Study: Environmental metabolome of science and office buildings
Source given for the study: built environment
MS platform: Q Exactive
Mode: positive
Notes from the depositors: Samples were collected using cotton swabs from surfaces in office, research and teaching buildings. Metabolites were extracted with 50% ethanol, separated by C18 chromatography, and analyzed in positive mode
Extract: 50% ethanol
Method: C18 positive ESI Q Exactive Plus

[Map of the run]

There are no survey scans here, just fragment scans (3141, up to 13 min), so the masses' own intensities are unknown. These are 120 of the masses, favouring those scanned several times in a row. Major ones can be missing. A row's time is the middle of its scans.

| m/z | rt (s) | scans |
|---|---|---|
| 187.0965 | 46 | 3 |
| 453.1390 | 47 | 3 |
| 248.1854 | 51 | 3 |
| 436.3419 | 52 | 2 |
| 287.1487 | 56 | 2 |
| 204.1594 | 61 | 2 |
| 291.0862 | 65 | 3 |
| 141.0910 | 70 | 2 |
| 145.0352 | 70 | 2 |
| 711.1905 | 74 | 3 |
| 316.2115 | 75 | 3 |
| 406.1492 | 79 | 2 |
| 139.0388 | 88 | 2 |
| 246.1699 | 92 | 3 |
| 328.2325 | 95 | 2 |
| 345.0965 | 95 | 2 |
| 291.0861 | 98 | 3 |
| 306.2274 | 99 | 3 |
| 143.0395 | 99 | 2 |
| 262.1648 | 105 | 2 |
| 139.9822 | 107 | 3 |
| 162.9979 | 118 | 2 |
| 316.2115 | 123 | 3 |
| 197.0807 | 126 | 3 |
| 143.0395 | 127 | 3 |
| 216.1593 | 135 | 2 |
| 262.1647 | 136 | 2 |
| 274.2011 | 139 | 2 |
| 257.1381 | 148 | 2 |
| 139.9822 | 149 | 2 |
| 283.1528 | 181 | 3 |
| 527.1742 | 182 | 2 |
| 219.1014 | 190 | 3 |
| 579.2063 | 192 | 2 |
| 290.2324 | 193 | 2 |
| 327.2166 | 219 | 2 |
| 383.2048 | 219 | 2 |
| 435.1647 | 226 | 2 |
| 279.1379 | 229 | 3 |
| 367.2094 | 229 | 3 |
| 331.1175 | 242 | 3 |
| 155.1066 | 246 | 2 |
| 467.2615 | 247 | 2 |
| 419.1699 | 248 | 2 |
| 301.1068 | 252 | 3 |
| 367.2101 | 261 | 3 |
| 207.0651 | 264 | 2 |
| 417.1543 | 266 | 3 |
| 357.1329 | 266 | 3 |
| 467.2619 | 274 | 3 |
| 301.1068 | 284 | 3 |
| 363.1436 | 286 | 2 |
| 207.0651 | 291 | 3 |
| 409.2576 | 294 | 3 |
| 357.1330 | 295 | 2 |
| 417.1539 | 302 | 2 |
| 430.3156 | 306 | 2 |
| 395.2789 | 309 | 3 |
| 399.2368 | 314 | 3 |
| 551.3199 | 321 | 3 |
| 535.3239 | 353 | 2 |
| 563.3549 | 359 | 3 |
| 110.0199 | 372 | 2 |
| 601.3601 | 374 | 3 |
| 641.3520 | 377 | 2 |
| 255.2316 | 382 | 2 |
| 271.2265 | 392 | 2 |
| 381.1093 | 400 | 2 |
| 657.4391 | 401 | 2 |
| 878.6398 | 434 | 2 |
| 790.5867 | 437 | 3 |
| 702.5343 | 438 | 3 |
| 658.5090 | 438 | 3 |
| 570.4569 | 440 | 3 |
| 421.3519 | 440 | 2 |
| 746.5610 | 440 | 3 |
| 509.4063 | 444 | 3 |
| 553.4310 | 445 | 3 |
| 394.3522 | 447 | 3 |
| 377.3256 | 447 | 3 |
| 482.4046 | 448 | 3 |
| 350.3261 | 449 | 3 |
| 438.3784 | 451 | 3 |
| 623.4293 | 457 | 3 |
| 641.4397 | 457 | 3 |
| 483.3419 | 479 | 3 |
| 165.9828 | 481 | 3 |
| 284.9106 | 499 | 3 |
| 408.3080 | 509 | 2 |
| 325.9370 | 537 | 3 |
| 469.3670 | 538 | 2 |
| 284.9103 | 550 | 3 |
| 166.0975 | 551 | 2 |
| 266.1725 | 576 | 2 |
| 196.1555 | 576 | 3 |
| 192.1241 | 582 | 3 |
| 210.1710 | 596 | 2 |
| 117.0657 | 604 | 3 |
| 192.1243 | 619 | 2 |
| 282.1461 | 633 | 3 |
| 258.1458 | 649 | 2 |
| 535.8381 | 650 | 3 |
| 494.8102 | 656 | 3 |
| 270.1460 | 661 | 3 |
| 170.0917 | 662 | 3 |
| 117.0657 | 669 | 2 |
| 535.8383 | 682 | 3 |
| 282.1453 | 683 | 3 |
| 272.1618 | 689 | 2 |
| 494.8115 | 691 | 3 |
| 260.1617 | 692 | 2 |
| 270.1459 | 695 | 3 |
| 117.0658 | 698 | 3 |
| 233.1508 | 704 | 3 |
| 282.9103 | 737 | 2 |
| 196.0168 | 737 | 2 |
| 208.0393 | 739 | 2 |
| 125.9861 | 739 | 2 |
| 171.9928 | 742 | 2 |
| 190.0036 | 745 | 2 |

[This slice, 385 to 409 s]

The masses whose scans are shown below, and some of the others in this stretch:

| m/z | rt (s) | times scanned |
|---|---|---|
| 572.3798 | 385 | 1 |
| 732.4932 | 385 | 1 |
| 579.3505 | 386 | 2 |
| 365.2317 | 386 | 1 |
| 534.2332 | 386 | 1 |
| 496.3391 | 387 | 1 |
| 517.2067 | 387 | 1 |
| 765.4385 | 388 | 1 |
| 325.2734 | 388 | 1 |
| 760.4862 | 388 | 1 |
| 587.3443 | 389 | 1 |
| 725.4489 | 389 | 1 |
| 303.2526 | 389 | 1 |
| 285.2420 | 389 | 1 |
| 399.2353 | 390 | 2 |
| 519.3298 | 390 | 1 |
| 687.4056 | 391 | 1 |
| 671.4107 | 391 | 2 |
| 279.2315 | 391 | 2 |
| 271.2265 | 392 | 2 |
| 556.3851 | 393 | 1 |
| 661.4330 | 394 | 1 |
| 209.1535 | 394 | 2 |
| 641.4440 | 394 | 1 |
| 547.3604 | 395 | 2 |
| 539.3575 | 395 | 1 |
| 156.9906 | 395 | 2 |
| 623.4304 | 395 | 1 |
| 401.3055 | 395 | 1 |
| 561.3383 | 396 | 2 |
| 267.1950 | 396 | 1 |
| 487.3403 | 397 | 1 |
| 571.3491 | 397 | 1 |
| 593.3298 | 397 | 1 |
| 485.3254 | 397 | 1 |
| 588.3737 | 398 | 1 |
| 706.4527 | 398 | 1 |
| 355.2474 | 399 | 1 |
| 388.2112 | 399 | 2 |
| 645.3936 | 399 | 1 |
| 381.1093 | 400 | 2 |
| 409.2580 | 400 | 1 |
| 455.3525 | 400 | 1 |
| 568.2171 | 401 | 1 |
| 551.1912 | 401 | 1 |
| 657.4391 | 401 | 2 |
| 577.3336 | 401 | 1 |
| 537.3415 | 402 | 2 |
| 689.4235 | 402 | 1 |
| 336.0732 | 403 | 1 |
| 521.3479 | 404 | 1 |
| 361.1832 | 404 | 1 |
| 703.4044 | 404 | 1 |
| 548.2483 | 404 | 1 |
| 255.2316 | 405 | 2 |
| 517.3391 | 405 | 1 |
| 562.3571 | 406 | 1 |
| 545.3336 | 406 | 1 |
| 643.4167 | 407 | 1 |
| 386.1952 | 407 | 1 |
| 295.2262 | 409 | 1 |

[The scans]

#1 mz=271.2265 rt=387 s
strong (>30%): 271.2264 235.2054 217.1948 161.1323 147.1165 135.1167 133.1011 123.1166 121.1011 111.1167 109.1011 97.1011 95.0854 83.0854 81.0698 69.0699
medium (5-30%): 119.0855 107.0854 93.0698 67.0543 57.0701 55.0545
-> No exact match. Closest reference: Nephrosteranic acid, CCCCCCCCCCCC1OC(=O)C(C)C1C(=O)O ([M+H]+ 299.2217), shifted by -27.9949 (-CO). So [M+H]+ of C16H30O3. The link is tentative.

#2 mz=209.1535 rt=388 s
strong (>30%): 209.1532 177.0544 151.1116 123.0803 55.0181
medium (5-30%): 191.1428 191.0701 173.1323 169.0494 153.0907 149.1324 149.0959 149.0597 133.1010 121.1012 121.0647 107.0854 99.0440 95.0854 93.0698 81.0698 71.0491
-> Fragments: 151.1116 C10H15O+, 123.0803 C8H11O+, 55.0181 C3H3O+. Composition C13H21O2+; not identified further.

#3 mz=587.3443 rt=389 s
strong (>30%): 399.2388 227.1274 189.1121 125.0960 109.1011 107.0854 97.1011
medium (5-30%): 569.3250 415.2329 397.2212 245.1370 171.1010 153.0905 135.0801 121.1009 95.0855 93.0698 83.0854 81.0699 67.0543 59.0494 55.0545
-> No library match. No formula scored well. Small ions: 109.1011 C8H13+, 107.0854 C8H11+, 97.1011 C7H13+, 67.0543 C5H7+, 59.0494 C3H7O+.

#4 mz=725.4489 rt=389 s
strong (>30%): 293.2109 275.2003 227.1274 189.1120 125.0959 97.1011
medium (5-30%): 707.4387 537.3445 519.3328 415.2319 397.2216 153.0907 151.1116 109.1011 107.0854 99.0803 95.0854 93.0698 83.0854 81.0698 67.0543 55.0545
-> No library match. Formula candidates: C38H66N2O9P+, score 0.38. Mass differences fit H2O to 707.4387. Small ions: 107.0854 C8H11+, 97.1011 C7H13+, 83.0854 C6H11+, 81.0698 C6H9+, 67.0543 C5H7+.

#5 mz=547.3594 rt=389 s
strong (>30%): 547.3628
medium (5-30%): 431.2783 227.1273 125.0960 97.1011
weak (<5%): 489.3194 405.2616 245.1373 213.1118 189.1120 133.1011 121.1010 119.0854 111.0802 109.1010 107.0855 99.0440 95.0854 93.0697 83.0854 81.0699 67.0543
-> Ion C30H52NaO7+, likely [M+Na]+ of C30H52O7; structure open. A better scan would help confirm this.

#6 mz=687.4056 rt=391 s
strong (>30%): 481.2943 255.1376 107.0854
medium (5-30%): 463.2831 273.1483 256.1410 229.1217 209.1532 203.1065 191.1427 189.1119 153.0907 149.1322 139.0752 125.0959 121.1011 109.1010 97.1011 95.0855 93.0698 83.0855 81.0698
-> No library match. No formula scored well. Small ions: 139.0752 C8H11O2+, 109.1010 C8H13+, 107.0854 C8H11+, 95.0855 C7H11+, 81.0698 C6H9+.

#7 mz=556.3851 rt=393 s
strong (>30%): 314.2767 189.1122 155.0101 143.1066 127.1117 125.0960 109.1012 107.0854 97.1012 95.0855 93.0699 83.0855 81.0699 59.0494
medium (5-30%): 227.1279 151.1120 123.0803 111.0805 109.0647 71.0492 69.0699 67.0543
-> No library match. No formula scored well. Small ions: 109.1012 C8H13+, 107.0854 C8H11+, 95.0855 C7H11+, 93.0699 C7H9+, 59.0494 C3H7O+.

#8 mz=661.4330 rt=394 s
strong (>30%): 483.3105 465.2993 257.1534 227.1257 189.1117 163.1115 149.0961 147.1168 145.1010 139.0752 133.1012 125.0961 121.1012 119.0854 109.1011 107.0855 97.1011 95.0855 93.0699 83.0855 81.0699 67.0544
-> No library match. No formula scored well. Small ions: 109.1011 C8H13+, 107.0855 C8H11+, 95.0855 C7H11+, 93.0699 C7H9+, 81.0699 C6H9+.

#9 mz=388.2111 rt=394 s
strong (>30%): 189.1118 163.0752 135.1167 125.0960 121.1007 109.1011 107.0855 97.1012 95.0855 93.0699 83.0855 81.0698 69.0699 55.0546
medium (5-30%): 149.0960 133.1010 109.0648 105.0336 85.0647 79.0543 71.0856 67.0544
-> Composition C22H30NO5+; not identified further. A better scan would help confirm this.

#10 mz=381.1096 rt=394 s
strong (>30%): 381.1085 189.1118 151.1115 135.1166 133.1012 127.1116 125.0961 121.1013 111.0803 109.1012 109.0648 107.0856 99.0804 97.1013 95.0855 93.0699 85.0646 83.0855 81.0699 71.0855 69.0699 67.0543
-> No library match. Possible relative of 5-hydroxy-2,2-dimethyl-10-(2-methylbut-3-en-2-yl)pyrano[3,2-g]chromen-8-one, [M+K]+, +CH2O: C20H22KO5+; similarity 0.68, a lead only. Formula candidates: C18H22O7P+, score 0.29. Small ions: 109.1012 C8H13+, 109.0648 C7H9O+, 107.0856 C8H11+, 95.0855 C7H11+, 81.0699 C6H9+.

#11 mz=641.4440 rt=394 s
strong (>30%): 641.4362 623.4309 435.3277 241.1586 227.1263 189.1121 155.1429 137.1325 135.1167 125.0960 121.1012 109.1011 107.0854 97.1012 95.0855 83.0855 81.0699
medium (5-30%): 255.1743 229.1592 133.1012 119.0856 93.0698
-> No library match. No formula scored well. Small ions: 137.1325 C10H17+, 109.1011 C8H13+, 107.0854 C8H11+, 95.0855 C7H11+, 81.0699 C6H9+.

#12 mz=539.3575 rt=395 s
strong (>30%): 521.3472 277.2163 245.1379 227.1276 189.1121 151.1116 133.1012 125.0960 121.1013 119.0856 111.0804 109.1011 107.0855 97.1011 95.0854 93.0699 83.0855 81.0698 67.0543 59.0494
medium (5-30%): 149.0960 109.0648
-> Fragment formulas: 227.1276 C12H19O4+, 109.1011 C8H13+, 97.1011 C7H13+. Ion formula probably C30H51O8+.

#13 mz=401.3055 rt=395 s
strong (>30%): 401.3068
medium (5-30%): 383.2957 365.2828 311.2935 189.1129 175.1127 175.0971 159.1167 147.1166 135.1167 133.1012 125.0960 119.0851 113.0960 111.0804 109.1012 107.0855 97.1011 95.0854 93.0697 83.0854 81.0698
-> Ion formula probably C26H41O3+.
Possible structures for C26H40O3 [M+H]+ (probability): Inecalcitol, CC(CC#CC(C)(C)O)C1CCC2C(=CC=C3CC(O)CC(O)C3)CCCC21C (21%); CCC(=O)CCC(C)C1CCC2C3C(=O)C=C4CC(O)CCC4(C)C3CCC12C (in silico) (5%); CC(=O)C(C)CC(C)C1CCC2C3C(=O)CC4CC(=O)CCC4(C)C3CCC12C (5%); CC=C1C(=O)C2C(CCC3(C)C(C(C)CCC=O)CCC23)C2(C)CCC(O)CC12 (4%); none of these (65%)

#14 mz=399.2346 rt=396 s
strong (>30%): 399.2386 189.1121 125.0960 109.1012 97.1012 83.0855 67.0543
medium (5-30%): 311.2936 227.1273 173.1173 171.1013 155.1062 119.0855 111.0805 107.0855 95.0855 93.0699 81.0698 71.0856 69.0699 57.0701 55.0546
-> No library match. Formula candidates: C19H36NaO7+, score 0.09. Small ions: 173.1173 C9H17O3+, 109.1012 C8H13+, 97.1012 C7H13+, 83.0855 C6H11+, 67.0543 C5H7+.

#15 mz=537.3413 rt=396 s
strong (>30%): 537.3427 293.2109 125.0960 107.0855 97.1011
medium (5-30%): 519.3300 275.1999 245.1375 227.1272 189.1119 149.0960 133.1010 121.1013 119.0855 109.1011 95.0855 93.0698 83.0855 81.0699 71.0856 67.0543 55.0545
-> Peaks explained: 293.2109 C18H29O3+, 97.1011 C7H13+. Level 4: C30H48O8 | [M+H]+.

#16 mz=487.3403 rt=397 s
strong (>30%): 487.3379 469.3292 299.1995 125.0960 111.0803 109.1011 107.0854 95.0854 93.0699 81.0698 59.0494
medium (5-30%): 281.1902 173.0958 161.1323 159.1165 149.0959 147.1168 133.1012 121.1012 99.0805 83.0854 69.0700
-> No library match. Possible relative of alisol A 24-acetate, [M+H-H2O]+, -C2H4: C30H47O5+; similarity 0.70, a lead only. Formula candidates: C30H47O5+, score 0.80. Mass differences fit H2O to 469.3292. Small ions: 111.0803 C7H11O+, 109.1011 C8H13+, 107.0854 C8H11+, 93.0699 C7H9+, 59.0494 C3H7O+.

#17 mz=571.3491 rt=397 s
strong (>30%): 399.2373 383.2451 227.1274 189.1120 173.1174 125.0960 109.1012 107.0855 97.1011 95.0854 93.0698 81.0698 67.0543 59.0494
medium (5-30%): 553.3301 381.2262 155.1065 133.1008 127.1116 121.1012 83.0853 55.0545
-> Fragment formulas: 399.2373 C21H35O7+, 227.1274 C12H19O4+, 189.1120 C9H17O4+, 109.1012 C8H13+. Ion formula probably C30H51O10+.

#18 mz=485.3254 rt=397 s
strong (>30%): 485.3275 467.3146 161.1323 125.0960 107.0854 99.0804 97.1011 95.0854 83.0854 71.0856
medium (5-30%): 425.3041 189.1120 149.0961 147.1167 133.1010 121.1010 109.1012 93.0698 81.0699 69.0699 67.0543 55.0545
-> Composition C30H45O5+; not identified further.

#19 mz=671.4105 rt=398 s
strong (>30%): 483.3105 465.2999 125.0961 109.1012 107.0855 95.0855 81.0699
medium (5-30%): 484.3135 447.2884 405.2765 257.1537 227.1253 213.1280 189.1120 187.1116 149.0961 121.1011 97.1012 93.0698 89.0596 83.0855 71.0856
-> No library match. No formula scored well. Small ions: 121.1011 C9H13+, 109.1012 C8H13+, 107.0855 C8H11+, 95.0855 C7H11+, 81.0699 C6H9+.

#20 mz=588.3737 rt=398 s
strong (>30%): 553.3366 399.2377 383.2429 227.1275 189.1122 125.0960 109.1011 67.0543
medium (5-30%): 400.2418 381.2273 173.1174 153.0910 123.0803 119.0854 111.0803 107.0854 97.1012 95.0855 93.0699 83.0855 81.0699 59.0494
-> Ion formula probably C30H54NO10+.

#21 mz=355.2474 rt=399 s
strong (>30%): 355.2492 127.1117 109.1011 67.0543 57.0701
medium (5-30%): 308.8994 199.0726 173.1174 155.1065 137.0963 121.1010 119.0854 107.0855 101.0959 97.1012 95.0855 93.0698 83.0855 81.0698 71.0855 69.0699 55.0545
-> Ion formula probably C20H35O5+.

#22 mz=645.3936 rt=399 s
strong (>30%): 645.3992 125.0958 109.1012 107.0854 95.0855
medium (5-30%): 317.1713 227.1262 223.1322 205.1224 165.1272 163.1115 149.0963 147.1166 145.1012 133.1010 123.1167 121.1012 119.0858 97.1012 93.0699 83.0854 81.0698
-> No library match. Formula candidates: C44H53O4+, score 0.62. The first would be C44H52O4 as [M+H]+. If C44H53O4+: peaks explained: 109.1012 C8H13+, 107.0854 C8H11+, 95.0855 C7H11+.

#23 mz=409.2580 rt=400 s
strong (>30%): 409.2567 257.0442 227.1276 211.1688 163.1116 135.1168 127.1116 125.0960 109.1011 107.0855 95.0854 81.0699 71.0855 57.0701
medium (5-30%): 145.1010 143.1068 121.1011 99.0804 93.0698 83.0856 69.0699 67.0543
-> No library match. Formula candidates: C23H37O6+, score 0.83. Small ions: 163.1116 C11H15O+, 107.0855 C8H11+, 95.0854 C7H11+, 81.0699 C6H9+, 57.0701 C4H9+.

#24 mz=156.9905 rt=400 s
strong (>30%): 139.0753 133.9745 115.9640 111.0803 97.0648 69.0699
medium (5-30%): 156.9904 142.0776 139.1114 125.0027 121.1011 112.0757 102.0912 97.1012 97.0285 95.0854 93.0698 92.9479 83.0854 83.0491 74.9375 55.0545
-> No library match. No formula scored well.

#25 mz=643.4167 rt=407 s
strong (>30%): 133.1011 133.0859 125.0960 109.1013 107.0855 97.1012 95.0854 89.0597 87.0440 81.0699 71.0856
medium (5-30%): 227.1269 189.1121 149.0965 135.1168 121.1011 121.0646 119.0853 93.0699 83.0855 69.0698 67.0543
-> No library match. Formula candidates: C33H59N2O10+, score 0.25. Small ions: 133.0859 C6H13O3+, 109.1013 C8H13+, 107.0855 C8H11+, 95.0854 C7H11+, 89.0597 C4H9O2+.

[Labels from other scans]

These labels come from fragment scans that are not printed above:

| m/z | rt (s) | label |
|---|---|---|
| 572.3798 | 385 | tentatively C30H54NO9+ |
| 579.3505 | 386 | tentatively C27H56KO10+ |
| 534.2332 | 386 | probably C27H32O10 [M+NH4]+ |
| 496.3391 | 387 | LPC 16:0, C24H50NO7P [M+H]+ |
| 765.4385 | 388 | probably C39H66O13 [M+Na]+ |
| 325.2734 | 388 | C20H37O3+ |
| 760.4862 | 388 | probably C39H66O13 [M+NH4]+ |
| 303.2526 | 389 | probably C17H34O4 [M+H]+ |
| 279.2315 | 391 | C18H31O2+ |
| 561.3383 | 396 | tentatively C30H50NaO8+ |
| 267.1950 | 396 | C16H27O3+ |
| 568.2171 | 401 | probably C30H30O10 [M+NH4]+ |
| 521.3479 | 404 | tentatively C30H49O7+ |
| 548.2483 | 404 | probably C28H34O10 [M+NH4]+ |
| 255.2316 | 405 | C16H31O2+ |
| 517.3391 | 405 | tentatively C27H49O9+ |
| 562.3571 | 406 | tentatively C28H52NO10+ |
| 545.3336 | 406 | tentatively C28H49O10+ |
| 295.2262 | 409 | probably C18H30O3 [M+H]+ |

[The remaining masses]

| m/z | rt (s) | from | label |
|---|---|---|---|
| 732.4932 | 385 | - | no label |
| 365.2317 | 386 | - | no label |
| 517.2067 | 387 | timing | probably [M+H]+ of the molecule that gives 534.2332 (C27H32O10) |
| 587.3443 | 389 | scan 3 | no label |
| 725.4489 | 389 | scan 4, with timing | probably [M+H-H2O]+ of the molecule that gives 760.4862 (C39H66O13) |
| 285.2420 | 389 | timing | probably [M+H-H2O]+ of the molecule that gives 303.2526 (C17H34O4) |
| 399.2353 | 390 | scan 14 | no label |
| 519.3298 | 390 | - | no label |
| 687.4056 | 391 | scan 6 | no label |
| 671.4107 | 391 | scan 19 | no label |
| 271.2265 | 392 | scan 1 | probably C16H30O3 [M+H]+ |
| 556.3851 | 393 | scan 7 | no label |
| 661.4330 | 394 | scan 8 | no label |
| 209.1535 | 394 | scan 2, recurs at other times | C13H21O2+ (perhaps background, or a peak's tail) |
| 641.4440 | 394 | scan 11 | no label |
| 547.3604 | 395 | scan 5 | probably C30H52O7 [M+Na]+ |
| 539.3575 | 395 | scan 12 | tentatively C30H51O8+ |
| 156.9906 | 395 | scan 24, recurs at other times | no label (perhaps background, or a peak's tail) |
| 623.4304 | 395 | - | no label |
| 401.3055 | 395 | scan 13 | tentatively C26H41O3+ |
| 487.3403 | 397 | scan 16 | no label |
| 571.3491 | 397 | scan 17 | tentatively C30H51O10+ |
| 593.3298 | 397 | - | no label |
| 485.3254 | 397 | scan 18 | C30H45O5+ |
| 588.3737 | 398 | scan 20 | tentatively C30H54NO10+ |
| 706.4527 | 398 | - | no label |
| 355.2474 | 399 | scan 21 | tentatively C20H35O5+ |
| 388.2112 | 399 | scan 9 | probably C22H30NO5+ |
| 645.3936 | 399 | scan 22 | no label |
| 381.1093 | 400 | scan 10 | no label |
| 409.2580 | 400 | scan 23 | no label |
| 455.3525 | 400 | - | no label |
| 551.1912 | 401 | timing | probably [M+H]+ of the molecule that gives 568.2171 (C30H30O10) |
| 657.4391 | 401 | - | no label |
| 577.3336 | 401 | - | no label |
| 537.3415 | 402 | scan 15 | probably C30H48O8 [M+H]+ |
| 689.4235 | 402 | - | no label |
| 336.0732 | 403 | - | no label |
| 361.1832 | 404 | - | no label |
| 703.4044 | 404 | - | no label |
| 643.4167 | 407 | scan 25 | no label |
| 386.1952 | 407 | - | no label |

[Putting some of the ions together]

- At 386 s, 2 masses probably come from one molecule, C27H32O10: 534.2332 [M+NH4]+ and 517.2067 [M+H]+.
- At 388 s, 2 masses probably come from one molecule, C39H66O13: 760.4862 [M+NH4]+ and 725.4489 [M+H-H2O]+.
- At 389 s, 2 masses probably come from one molecule, C17H34O4: 303.2526 [M+H]+ and 285.2420 [M+H-H2O]+.
- At 401 s, 2 masses probably come from one molecule, C30H30O10: 568.2171 [M+NH4]+ and 551.1912 [M+H]+.